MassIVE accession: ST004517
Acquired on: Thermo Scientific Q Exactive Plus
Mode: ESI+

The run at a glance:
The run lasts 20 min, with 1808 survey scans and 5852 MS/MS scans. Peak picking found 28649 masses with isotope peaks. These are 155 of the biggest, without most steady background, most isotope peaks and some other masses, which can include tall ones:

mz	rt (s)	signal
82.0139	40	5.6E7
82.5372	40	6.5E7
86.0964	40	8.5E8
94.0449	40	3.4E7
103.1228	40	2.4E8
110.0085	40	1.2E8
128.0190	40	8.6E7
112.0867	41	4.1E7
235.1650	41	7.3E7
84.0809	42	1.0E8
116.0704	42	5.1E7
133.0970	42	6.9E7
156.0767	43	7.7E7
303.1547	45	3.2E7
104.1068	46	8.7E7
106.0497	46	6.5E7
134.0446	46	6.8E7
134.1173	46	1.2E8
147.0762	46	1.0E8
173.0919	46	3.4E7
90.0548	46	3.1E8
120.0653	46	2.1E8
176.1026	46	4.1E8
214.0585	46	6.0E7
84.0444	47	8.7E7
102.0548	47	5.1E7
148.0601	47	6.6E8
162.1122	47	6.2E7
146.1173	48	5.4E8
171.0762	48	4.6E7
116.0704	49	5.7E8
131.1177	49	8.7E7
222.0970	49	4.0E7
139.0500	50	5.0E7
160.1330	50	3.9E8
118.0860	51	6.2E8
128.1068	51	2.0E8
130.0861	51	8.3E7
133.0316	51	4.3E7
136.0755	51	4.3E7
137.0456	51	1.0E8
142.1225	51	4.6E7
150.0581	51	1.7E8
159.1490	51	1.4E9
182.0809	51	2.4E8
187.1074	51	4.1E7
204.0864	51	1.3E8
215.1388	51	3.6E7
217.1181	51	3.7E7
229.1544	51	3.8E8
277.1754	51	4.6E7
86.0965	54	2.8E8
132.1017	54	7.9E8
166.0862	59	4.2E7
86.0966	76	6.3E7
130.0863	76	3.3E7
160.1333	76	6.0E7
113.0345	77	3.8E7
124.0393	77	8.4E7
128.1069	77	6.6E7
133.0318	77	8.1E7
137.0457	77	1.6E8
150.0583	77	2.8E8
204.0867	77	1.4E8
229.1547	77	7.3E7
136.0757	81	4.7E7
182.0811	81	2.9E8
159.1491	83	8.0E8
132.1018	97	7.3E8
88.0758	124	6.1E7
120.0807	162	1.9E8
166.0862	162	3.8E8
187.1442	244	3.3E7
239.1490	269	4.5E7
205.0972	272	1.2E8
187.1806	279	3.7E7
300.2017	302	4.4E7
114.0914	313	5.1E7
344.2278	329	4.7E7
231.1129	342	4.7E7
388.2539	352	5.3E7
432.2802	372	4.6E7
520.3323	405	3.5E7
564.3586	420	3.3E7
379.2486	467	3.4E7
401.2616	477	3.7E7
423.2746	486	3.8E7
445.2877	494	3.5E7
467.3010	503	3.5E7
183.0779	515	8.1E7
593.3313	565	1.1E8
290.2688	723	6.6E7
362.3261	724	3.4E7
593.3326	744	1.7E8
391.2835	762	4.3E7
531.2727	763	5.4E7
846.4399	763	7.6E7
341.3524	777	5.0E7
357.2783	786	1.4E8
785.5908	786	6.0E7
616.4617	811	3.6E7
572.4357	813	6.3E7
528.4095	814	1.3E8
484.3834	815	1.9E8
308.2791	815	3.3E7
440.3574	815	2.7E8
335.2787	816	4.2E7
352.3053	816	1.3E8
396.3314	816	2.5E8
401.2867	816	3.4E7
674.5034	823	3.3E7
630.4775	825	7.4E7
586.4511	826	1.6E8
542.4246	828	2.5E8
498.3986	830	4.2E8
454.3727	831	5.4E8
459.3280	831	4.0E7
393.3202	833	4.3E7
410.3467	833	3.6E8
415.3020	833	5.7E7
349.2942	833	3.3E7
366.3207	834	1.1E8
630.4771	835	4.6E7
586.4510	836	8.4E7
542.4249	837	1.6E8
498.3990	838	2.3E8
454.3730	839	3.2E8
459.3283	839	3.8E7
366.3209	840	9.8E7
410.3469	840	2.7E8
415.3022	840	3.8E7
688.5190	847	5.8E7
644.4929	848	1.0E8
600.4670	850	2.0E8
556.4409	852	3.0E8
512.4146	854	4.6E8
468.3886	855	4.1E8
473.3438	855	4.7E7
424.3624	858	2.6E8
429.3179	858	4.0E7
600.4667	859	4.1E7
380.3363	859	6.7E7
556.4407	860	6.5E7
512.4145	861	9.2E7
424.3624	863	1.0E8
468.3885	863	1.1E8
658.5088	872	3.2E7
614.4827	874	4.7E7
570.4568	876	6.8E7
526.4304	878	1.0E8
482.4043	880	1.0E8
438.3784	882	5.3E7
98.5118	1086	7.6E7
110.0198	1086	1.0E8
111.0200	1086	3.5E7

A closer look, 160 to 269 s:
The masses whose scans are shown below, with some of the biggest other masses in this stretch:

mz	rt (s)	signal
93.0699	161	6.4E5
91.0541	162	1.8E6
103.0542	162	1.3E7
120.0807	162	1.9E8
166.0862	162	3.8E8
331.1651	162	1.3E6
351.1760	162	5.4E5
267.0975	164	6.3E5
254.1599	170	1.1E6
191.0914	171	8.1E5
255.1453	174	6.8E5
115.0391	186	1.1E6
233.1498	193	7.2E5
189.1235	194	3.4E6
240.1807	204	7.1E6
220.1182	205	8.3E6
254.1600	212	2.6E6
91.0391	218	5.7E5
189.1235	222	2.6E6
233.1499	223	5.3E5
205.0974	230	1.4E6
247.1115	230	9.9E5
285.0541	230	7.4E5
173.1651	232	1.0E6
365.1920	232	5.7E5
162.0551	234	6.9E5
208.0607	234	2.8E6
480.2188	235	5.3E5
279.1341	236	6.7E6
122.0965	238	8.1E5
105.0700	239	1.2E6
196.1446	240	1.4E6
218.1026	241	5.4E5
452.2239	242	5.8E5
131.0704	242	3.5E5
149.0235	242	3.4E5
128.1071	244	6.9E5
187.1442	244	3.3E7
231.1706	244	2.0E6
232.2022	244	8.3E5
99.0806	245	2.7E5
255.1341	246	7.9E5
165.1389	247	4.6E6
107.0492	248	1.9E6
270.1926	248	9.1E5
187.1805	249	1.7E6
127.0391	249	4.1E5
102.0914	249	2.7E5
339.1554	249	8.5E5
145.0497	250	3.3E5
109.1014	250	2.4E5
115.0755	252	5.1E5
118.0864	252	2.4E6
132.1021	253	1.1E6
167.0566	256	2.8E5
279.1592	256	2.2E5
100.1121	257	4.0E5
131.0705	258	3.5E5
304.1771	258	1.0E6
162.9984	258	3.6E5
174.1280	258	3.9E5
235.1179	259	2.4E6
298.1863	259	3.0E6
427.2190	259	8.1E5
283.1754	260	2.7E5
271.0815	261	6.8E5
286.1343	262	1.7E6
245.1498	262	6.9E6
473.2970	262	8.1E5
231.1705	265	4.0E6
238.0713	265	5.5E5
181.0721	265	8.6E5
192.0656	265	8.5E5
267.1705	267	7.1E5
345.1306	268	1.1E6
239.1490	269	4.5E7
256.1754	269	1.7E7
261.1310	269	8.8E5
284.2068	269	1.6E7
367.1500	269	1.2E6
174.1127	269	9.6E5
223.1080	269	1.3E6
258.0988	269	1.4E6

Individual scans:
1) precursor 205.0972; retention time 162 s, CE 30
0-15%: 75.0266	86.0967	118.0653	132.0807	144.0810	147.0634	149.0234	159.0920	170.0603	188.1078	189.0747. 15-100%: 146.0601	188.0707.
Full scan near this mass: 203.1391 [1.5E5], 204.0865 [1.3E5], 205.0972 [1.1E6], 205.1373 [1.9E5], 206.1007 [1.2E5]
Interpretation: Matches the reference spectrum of Tryptophan. Formula C11H12N2O2, ion [M+H]+, structure NC(Cc1c[nH]c2ccccc12)C(=O)O. The isomer O=C(O)CNCc1c[nH]c2ccccc12 fits about as well.
Assigned peaks:
- 188.0707 C11H10NO2+ (NH3 lost)
- 170.0603 C11H8NO+ (H2O + NH3 lost)
- 159.0920 C10H11N2+ (CH2O2 lost)
- 146.0601 C9H8NO+ (C2H5NO lost)
- 144.0810 C10H10N+ (CH3NO2 lost)
- 132.0807 C9H10N+ (C2H3NO2 lost)
- 118.0653 C8H8N+ (C3H5NO2 lost)

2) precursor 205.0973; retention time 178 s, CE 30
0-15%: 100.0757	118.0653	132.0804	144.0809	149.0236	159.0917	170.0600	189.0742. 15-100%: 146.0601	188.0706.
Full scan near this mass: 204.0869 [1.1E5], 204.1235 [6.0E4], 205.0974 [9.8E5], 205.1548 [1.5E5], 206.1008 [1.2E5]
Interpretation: Putatively Tryptophan (C11H12N2O2, [M+H]+): NC(Cc1c[nH]c2ccccc12)C(=O)O Could also be O=C(O)CNCc1c[nH]c2ccccc12.
Assigned peaks:
- 188.0706 C11H10NO2+ (NH3 lost)
- 170.0600 C11H8NO+ (H2O + NH3 lost)
- 159.0917 C10H11N2+ (CH2O2 lost)
- 146.0601 C9H8NO+ (C2H5NO lost)
- 144.0809 C10H10N+ (CH3NO2 lost)
- 132.0804 C9H10N+ (C2H3NO2 lost)
- 118.0653 C8H8N+ (C3H5NO2 lost)

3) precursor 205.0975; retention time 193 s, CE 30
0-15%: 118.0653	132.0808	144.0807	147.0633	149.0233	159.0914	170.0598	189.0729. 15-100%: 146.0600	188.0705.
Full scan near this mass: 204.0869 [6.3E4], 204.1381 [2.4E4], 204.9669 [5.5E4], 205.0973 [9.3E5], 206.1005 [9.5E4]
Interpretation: Neutral formula C11H12N2O2 ([M+H]+); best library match Tryptophan, SMILES NC(Cc1c[nH]c2ccccc12)C(=O)O. The isomer O=C(O)CNCc1c[nH]c2ccccc12 fits about as well.
Assigned peaks:
- 188.0705 C11H10NO2+ (NH3 lost)
- 170.0598 C11H8NO+ (H2O + NH3 lost)
- 159.0914 C10H11N2+ (CH2O2 lost)
- 146.0600 C9H8NO+ (C2H5NO lost)
- 144.0807 C10H10N+ (CH3NO2 lost)
- 132.0808 C9H10N+ (C2H3NO2 lost)
- 118.0653 C8H8N+ (C3H5NO2 lost)

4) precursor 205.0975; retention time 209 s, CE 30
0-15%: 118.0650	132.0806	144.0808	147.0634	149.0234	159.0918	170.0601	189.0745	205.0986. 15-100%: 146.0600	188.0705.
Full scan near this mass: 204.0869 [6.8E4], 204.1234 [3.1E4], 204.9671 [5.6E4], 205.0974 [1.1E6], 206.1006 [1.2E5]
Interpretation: [M+H]+ of Tryptophan (C11H12N2O2); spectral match. NC(Cc1c[nH]c2ccccc12)C(=O)O The isomer O=C(O)CNCc1c[nH]c2ccccc12 fits about as well.
Assigned peaks:
- 205.0986 C11H13N2O2+ precursor
- 188.0705 C11H10NO2+ (NH3 lost)
- 170.0601 C11H8NO+ (H2O + NH3 lost)
- 159.0918 C10H11N2+ (CH2O2 lost)
- 146.0600 C9H8NO+ (C2H5NO lost)
- 144.0808 C10H10N+ (CH3NO2 lost)
- 132.0806 C9H10N+ (C2H3NO2 lost)
- 118.0650 C8H8N+ (C3H5NO2 lost)

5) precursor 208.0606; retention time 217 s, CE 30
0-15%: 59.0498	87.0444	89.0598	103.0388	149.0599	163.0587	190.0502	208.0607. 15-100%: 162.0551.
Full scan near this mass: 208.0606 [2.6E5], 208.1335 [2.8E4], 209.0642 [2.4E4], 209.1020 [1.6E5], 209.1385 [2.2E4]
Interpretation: Ion C10H10NO4+, likely [M+H]+ of C10H9NO4; structure open. Confidence 0.89.
Assigned peaks:
- 208.0607 C10H10NO4+ precursor
- 190.0502 C10H8NO3+ (H2O lost)
- 162.0551 C9H8NO2+ (CH2O2 lost)
- 149.0599 C9H9O2+ (CHNO2 lost)
- 103.0388 C4H7O3+

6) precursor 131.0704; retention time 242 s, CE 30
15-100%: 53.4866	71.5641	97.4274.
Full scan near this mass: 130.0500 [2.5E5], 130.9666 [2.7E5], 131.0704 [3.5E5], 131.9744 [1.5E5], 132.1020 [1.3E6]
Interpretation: Ion formula probably C6H11O3+. This scan alone may not settle the call. Some main peaks are unassigned, so the spectrum may be mixed. The spectrum may be mixed.

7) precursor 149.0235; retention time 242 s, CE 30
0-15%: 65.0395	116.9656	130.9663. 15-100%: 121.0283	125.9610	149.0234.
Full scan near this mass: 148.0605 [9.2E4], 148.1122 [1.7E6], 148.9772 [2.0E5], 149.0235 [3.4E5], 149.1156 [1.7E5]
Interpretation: Ion formula probably C8H5O3+. The spectrum may be mixed.

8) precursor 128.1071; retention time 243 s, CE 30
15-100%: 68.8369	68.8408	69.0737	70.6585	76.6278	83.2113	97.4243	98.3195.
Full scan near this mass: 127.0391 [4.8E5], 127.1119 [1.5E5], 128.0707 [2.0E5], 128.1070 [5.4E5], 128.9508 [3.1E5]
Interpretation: Ion formula probably C7H14NO+. May be an in-source fragment. Some main peaks are unassigned, so the spectrum may be mixed.

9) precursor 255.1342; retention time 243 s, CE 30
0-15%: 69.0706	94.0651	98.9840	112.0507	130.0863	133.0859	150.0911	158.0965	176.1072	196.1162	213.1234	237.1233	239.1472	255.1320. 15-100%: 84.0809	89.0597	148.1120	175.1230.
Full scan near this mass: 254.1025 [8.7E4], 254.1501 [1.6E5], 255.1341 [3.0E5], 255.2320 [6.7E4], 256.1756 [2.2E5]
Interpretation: [M+H]+ of C12H18N2O4; best candidate, uncertain: pyrraline, NC(CCCCn1c(C=O)ccc1CO)C(=O)O. Confidence 0.53.
Possible structures for C12H18N2O4 [M+H]+ (probability):
- pyrraline, NC(CCCCn1c(C=O)ccc1CO)C(=O)O, p=53%
- none of these, p=47%
Assigned peaks:
- 255.1320 C12H19N2O4+ precursor
- 237.1233 C12H17N2O3+ (H2O lost)
- 213.1234 C10H17N2O3+ (C2H2O lost)
- 176.1072 C11H14NO+ (CH5NO3 lost)
- 175.1230 C11H15N2+ (CH4O4 lost)
- 158.0965 C11H12N+
- 150.0911 C9H12NO+
- 148.1120 C10H14N+
- 133.0859 C6H13O3+
- 130.0863 C6H12NO2+
- 94.0651 C6H8N+
- 89.0597 C4H9O2+
- 84.0809 C5H10N+
- 69.0706 C5H9+

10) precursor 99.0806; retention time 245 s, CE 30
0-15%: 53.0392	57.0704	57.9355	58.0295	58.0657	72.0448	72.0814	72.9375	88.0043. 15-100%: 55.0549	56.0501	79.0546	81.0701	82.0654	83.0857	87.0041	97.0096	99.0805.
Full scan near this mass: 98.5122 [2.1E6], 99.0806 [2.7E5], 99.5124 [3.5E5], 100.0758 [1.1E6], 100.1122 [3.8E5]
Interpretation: Ion C6H11O+, likely [M+H]+ of C6H10O; structure open. The spectrum may be mixed.

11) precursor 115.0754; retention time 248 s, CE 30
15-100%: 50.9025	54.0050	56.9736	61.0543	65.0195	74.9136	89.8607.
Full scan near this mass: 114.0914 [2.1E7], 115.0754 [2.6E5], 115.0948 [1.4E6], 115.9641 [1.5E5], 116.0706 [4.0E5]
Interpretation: Ion C6H11O2+, likely [M+H]+ of C6H10O2; structure open. Some main peaks are unassigned, so the spectrum may be mixed. The spectrum may be mixed.

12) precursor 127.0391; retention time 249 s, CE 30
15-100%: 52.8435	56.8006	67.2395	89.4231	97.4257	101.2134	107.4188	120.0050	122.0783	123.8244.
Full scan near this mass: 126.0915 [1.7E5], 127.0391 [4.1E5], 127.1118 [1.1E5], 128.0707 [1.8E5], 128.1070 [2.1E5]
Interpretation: Ion formula probably C6H7O3+. This ion alone may not settle the call. Some main peaks are unassigned, so the spectrum may be mixed.

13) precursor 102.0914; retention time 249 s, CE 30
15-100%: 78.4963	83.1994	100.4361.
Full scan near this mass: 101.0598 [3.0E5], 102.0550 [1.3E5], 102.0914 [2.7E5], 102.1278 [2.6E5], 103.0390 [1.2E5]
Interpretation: Ion formula probably C5H12NO+. May be an in-source fragment. Some main peaks are unassigned, so the spectrum may be mixed. The spectrum may be mixed.

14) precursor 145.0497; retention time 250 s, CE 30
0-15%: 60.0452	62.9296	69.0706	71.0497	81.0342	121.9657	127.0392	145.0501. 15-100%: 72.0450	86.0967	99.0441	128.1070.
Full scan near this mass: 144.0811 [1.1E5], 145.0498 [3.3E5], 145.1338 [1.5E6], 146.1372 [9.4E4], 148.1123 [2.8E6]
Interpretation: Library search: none. Formula: undetermined. By mass alone: 99.0441 C5H7O2+, 72.0450 C3H6NO+, 71.0497 C4H7O+, 69.0706 C5H9+. The spectrum may be mixed.

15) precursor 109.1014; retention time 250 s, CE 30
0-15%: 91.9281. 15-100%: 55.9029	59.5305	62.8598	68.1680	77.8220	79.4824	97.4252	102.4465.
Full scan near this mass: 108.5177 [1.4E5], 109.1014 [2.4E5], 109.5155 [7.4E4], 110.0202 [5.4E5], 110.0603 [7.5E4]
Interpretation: Ion formula probably C8H13+. May be an in-source fragment. Some main peaks are unassigned, so the spectrum may be mixed. The spectrum may be mixed.

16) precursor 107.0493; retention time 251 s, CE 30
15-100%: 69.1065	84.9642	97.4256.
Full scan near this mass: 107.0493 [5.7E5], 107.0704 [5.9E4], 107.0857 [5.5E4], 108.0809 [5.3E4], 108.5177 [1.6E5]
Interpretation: Ion formula probably C7H7O+. May be an in-source fragment. Some main peaks are unassigned, so the spectrum may be mixed.

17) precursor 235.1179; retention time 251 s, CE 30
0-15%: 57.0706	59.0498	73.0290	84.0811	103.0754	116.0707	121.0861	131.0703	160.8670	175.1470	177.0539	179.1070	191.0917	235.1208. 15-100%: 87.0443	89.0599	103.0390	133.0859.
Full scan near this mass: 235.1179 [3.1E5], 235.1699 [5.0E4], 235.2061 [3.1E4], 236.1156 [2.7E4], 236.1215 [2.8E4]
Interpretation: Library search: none. Formula: undetermined. Mass differences fit C6H10O4 to 89.0599. By mass alone: 133.0859 C6H13O3+, 131.0703 C6H11O3+, 121.0861 C5H13O3+, 103.0754 C5H11O2+, 103.0390 C4H7O3+, 89.0599 C4H9O2+, 87.0443 C4H7O2+, 84.0811 C5H10N+, 73.0290 C3H5O2+, 59.0498 C3H7O+. Possible markers: 133.0859 (polyethylene glycol unit), 89.0599 (polyethylene glycol unit).

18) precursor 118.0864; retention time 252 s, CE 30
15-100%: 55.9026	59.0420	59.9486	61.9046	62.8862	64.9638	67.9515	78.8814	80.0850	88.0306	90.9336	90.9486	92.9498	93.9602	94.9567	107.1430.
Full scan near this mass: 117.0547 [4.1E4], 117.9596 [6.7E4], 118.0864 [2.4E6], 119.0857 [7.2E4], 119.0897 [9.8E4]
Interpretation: Ion formula probably C5H12NO2+. May be an in-source fragment. Some main peaks are unassigned, so the spectrum may be mixed.

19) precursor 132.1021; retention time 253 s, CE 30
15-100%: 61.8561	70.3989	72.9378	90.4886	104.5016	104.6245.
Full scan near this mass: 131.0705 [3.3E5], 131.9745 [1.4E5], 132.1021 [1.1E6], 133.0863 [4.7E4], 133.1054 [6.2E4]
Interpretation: Ion formula probably C6H14NO2+. This scan alone may not settle the call. Some main peaks are unassigned, so the spectrum may be mixed.

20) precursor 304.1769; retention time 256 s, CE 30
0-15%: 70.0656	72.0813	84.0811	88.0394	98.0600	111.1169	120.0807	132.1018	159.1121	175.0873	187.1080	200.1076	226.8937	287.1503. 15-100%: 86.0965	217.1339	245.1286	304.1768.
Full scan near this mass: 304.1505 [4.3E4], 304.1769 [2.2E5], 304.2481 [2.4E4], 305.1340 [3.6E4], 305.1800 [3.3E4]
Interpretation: [M+H]+ of C15H21N5O2; probably N=C(N)NCCCC1NC(=O)C(Cc2ccccc2)NC1=O or a near isomer. Confidence 0.73. Likely class: Carboxylic acids and derivatives.
Assigned peaks:
- 304.1768 C15H22N5O2+ precursor
- 287.1503 C15H19N4O2+ (NH3 lost)
- 245.1286 C14H17N2O2+ (CH5N3 lost)
- 217.1339 C13H17N2O+ (C2H5N3O lost)
- 200.1076 C13H14NO+
- 175.0873 C10H11N2O+
- 159.1121 C7H15N2O2+
- 132.1018 C6H14NO2+
- 120.0807 C8H10N+
- 111.1169 C8H15+
- 98.0600 C5H8NO+
- 88.0394 C3H6NO2+
- 86.0965 C5H12N+
- 84.0811 C5H10N+
- 72.0813 C4H10N+
- 70.0656 C4H8N+

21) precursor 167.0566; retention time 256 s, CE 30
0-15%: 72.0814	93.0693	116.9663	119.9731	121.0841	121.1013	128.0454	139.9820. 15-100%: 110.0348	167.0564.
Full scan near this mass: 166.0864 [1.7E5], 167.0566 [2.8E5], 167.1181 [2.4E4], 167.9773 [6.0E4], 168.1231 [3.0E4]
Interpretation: [M+H]+ of C6H6N4O2; best candidate, uncertain: 1-Methylxanthine, Cn1c(=O)[nH]c2nc[nH]c2c1=O. This scan alone may not settle the call. Confidence 0.67.
Possible structures for C6H6N4O2 [M+H]+ (probability):
- 1-Methylxanthine, Cn1c(=O)[nH]c2nc[nH]c2c1=O, p=67%
- none of these, p=33%
Assigned peaks:
- 167.0564 C6H7N4O2+ precursor
- 128.0454 C4H6N3O2+ (C2HN lost)
- 110.0348 C4H4N3O+ (C2H3NO lost)

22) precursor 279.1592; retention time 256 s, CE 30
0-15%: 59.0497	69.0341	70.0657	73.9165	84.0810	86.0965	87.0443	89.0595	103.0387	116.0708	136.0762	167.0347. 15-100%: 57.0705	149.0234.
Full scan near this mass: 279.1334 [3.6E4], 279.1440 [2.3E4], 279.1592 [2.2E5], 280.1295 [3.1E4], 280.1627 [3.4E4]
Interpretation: Ion C16H23O4+, likely [M+H]+ of C16H22O4; structure open. Confidence 0.78.
Possible structures for C16H22O4 [M+H]+ (probability):
- Diisobutyl phthalate, CC(C)COC(=O)c1ccccc1C(=O)OCC(C)C, p=13%
- Dibutyl phthalate, CCCCOC(=O)c1ccccc1C(=O)OCCCC, p=12%
- Octyl hydrogen phthalate, CCCCCCCCOC(=O)c1ccccc1C(=O)O, p=4%
- none of these, p=71%
Assigned peaks:
- 149.0234 C8H5O3+
- 103.0387 C4H7O3+
- 87.0443 C4H7O2+
- 59.0497 C3H7O+
- 57.0705 C4H9+

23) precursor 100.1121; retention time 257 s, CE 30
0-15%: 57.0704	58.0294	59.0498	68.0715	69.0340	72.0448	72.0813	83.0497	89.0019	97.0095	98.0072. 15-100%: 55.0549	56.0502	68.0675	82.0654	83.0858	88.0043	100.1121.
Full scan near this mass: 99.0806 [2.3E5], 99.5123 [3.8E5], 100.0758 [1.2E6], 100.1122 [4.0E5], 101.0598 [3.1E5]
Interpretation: Ion C6H14N+, likely [M+H]+ of C6H13N; structure open. This scan alone may not settle the call. Confidence 0.93. The spectrum may be mixed.
Possible structures for C6H13N [M+H]+ (probability):
- Cyclohexylamine, NC1CCCCC1, p=19%
- 4-Methylpiperidine, CC1CCNCC1, p=8%
- Hexamethyleneimine, C1CCCNCC1, p=3%
- none of these, p=70%
Assigned peaks:
- 100.1121 C6H14N+ precursor
- 83.0858 C6H11+ (NH3 lost)
- 72.0813 C4H10N+ (C2H4 lost)
- 56.0502 C3H6N+ (C3H8 lost)
- 55.0549 C4H7+ (C2H7N lost)

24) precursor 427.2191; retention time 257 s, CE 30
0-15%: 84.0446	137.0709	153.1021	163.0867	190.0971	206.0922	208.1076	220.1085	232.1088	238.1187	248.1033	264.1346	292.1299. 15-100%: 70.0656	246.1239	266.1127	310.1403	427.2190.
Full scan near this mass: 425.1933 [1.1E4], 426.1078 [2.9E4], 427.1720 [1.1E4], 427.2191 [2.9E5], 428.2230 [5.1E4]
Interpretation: Ion formula probably C19H31N4O7+. This ion alone may not settle the call. Confidence 0.69.
Assigned peaks:
- 427.2190 C19H31N4O7+ precursor
- 310.1403 C14H20N3O5+
- 292.1299 C14H18N3O4+
- 266.1127 C12H16N3O4+
- 264.1346 C13H18N3O3+
- 248.1033 C12H14N3O3+
- 246.1239 C13H16N3O2+
- 238.1187 C11H16N3O3+
- 232.1088 C12H14N3O2+
- 220.1085 C11H14N3O2+
- 208.1076 C10H14N3O2+
- 206.0922 C10H12N3O2+
- 190.0971 C10H12N3O+
- 163.0867 C9H11N2O+
- 153.1021 C8H13N2O+
- 137.0709 C7H9N2O+
- 84.0446 C4H6NO+
- 70.0656 C4H8N+

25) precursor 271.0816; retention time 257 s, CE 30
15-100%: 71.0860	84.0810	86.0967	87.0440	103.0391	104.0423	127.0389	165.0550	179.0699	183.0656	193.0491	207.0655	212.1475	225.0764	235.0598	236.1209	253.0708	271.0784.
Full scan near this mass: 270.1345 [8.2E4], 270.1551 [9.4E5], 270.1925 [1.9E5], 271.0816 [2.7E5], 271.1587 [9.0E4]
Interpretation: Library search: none. Formula: undetermined. Mass differences fit H2O to 253.0708, 2 H2O to 235.0598, CH2O2 to 225.0764, CH2O2 + H2O to 207.0655. By mass alone: 127.0389 C6H7O3+, 103.0391 C4H7O3+, 87.0440 C4H7O2+, 84.0810 C5H10N+, 71.0860 C5H11+. Possible markers: 84.0810 (lysine or pipecolate immonium).

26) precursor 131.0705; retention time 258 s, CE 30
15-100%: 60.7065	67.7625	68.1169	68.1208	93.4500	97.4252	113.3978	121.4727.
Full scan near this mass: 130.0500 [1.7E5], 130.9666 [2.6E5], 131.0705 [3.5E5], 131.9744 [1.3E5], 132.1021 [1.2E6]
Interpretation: Ion formula probably C6H11O3+. This scan alone may not settle the call. Some main peaks are unassigned, so the spectrum may be mixed.

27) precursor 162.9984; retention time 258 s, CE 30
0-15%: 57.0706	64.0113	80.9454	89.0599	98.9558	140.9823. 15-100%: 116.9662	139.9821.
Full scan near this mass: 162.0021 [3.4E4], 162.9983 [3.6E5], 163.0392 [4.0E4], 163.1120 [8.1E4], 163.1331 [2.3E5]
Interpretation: Reads as inorganic or metal-containing ion. Confidence 0.80. The spectrum may be mixed.

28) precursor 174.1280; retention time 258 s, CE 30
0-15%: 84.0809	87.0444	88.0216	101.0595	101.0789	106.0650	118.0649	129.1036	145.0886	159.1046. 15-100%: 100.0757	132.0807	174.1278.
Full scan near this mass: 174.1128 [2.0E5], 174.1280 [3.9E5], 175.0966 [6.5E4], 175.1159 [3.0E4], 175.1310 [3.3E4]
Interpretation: The ion is C12H16N+.

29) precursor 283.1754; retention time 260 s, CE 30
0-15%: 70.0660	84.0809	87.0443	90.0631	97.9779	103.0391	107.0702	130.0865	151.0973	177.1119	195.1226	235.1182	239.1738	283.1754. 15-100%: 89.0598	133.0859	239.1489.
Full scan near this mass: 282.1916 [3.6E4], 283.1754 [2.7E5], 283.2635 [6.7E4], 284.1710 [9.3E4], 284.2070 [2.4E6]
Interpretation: Level 3: C12H26O7 | [M+H]+ | Hexaethylene glycol or isomer | OCCOCCOCCOCCOCCOCCO.
Assigned peaks:
- 283.1754 C12H27O7+ precursor
- 239.1489 C10H23O6+ (C2H4O lost)
- 195.1226 C8H19O5+ (C4H8O2 lost)
- 177.1119 C8H17O4+
- 151.0973 C6H15O4+
- 133.0859 C6H13O3+
- 89.0598 C4H9O2+
- 87.0443 C4H7O2+

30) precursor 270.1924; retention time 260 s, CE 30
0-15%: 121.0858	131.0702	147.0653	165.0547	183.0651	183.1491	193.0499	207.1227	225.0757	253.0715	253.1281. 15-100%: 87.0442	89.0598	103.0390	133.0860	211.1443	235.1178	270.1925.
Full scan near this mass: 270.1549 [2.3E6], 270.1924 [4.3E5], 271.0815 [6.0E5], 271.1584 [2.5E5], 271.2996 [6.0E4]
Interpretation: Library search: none. Formula: undetermined. By mass alone: 121.0858 C5H13O3+. The spectrum may be mixed.

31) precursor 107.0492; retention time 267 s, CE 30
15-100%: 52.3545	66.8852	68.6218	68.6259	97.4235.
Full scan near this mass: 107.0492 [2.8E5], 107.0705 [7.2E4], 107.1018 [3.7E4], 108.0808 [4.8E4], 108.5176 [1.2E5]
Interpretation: The ion is C7H7O+. May be an in-source fragment. Some main peaks are unassigned, so the spectrum may be mixed.

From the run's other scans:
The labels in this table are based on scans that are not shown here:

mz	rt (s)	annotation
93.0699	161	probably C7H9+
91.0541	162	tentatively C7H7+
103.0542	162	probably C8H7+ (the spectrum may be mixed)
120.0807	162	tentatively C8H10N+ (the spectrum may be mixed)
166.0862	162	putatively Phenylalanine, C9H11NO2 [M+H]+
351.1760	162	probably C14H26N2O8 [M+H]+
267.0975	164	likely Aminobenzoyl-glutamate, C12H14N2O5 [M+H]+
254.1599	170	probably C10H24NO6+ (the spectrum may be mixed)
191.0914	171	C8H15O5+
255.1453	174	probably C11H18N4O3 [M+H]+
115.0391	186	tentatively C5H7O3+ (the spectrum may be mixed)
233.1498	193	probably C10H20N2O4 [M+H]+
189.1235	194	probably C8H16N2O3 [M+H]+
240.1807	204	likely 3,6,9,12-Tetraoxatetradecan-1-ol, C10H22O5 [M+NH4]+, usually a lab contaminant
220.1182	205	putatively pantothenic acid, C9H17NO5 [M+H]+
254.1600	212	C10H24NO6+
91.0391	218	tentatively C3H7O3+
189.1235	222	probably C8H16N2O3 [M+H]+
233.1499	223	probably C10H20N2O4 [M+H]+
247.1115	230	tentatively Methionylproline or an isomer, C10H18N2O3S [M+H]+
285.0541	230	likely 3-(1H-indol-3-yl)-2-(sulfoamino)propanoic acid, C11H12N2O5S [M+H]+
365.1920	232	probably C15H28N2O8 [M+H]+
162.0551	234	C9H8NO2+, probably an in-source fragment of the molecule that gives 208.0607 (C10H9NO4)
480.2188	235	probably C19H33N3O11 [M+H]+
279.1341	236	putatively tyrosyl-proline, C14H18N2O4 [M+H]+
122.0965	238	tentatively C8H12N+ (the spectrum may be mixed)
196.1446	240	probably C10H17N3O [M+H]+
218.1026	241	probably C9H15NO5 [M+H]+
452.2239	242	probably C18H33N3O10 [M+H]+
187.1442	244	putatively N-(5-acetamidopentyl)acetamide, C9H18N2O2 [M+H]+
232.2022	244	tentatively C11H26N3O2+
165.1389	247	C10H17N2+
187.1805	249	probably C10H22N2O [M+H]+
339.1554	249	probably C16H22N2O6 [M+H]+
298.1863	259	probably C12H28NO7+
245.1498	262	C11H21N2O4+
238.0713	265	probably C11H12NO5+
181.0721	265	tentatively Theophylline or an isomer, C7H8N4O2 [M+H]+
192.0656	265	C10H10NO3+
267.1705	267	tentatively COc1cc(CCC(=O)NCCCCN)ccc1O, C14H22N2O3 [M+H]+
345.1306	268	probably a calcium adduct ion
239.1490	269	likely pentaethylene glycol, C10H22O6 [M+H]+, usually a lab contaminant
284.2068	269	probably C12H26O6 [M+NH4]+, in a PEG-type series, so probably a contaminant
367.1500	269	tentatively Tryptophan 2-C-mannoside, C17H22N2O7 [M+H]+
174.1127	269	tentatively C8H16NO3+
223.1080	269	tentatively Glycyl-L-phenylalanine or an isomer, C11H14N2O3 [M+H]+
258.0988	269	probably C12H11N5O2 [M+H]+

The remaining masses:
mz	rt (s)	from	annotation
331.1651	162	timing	probably [2M+H]+ of the molecule that gives 166.0862 (putatively Phenylalanine)
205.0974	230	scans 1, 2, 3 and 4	putatively Tryptophan or an isomer, C11H12N2O2 [M+H]+
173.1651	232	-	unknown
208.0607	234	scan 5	probably C10H9NO4 [M+H]+
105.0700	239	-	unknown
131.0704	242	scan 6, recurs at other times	tentatively C6H11O3+ (the spectrum may be mixed) (perhaps background, or a peak's tail)
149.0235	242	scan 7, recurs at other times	tentatively C8H5O3+ (the spectrum may be mixed) (perhaps background, or a peak's tail)
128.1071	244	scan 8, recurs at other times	tentatively C7H14NO+ (the spectrum may be mixed) (perhaps background, or a peak's tail)
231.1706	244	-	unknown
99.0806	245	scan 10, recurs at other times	probably C6H10O [M+H]+ (the spectrum may be mixed) (perhaps background, or a peak's tail)
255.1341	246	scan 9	tentatively pyrraline, C12H18N2O4 [M+H]+
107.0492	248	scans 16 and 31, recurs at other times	tentatively C7H7O+ (the spectrum may be mixed) (perhaps background, or a peak's tail)
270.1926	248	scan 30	unknown
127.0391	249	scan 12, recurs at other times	tentatively C6H7O3+ (the spectrum may be mixed) (perhaps background, or a peak's tail)
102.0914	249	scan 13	tentatively C5H12NO+ (the spectrum may be mixed)
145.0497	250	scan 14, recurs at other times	unknown (perhaps background, or a peak's tail)
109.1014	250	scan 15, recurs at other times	tentatively C8H13+ (the spectrum may be mixed) (perhaps background, or a peak's tail)
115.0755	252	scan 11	probably C6H10O2 [M+H]+ (the spectrum may be mixed)
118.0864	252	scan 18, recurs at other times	tentatively C5H12NO2+ (the spectrum may be mixed) (perhaps background, or a peak's tail)
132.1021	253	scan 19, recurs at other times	tentatively C6H14NO2+ (the spectrum may be mixed) (perhaps background, or a peak's tail)
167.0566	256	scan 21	tentatively 1-Methylxanthine, C6H6N4O2 [M+H]+
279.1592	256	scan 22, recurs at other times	probably C16H22O4 [M+H]+ (perhaps background, or a peak's tail)
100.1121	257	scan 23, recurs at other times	probably C6H13N [M+H]+ (the spectrum may be mixed) (perhaps background, or a peak's tail)
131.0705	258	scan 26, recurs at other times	tentatively C6H11O3+ (the spectrum may be mixed) (perhaps background, or a peak's tail)
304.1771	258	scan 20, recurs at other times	likely N=C(N)NCCCC1NC(=O)C(Cc2ccccc2)NC1=O or an isomer, C15H21N5O2 [M+H]+ (perhaps background, or a peak's tail)
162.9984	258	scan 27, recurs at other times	probably an inorganic or metal-containing ion (perhaps background, or a peak's tail)
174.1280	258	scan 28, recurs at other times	probably C12H16N+ (perhaps background, or a peak's tail)
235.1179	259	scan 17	unknown
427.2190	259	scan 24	tentatively C19H31N4O7+
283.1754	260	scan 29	tentatively Hexaethylene glycol or an isomer, C12H26O7 [M+H]+, usually a lab contaminant
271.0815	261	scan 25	unknown
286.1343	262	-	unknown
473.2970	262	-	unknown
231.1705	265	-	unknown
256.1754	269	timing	probably [M+NH4]+ of the molecule that gives 239.1490 (likely pentaethylene glycol), usually a lab contaminant
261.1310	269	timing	probably [M+Na]+ of the molecule that gives 239.1490 (likely pentaethylene glycol), usually a lab contaminant

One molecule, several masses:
- At 162 s, 2 masses probably come from one molecule, putatively Phenylalanine (C9H11NO2): 166.0862 [M+H]+ and 331.1651 [2M+H]+.
- At 234 s, 2 masses probably come from one molecule, C10H9NO4: 208.0607 [M+H]+ and 162.0551 fragment.
- At 269 s, 3 masses probably come from one molecule, likely pentaethylene glycol (C10H22O6), usually a lab contaminant: 239.1490 [M+H]+, 261.1310 [M+Na]+ and 256.1754 [M+NH4]+.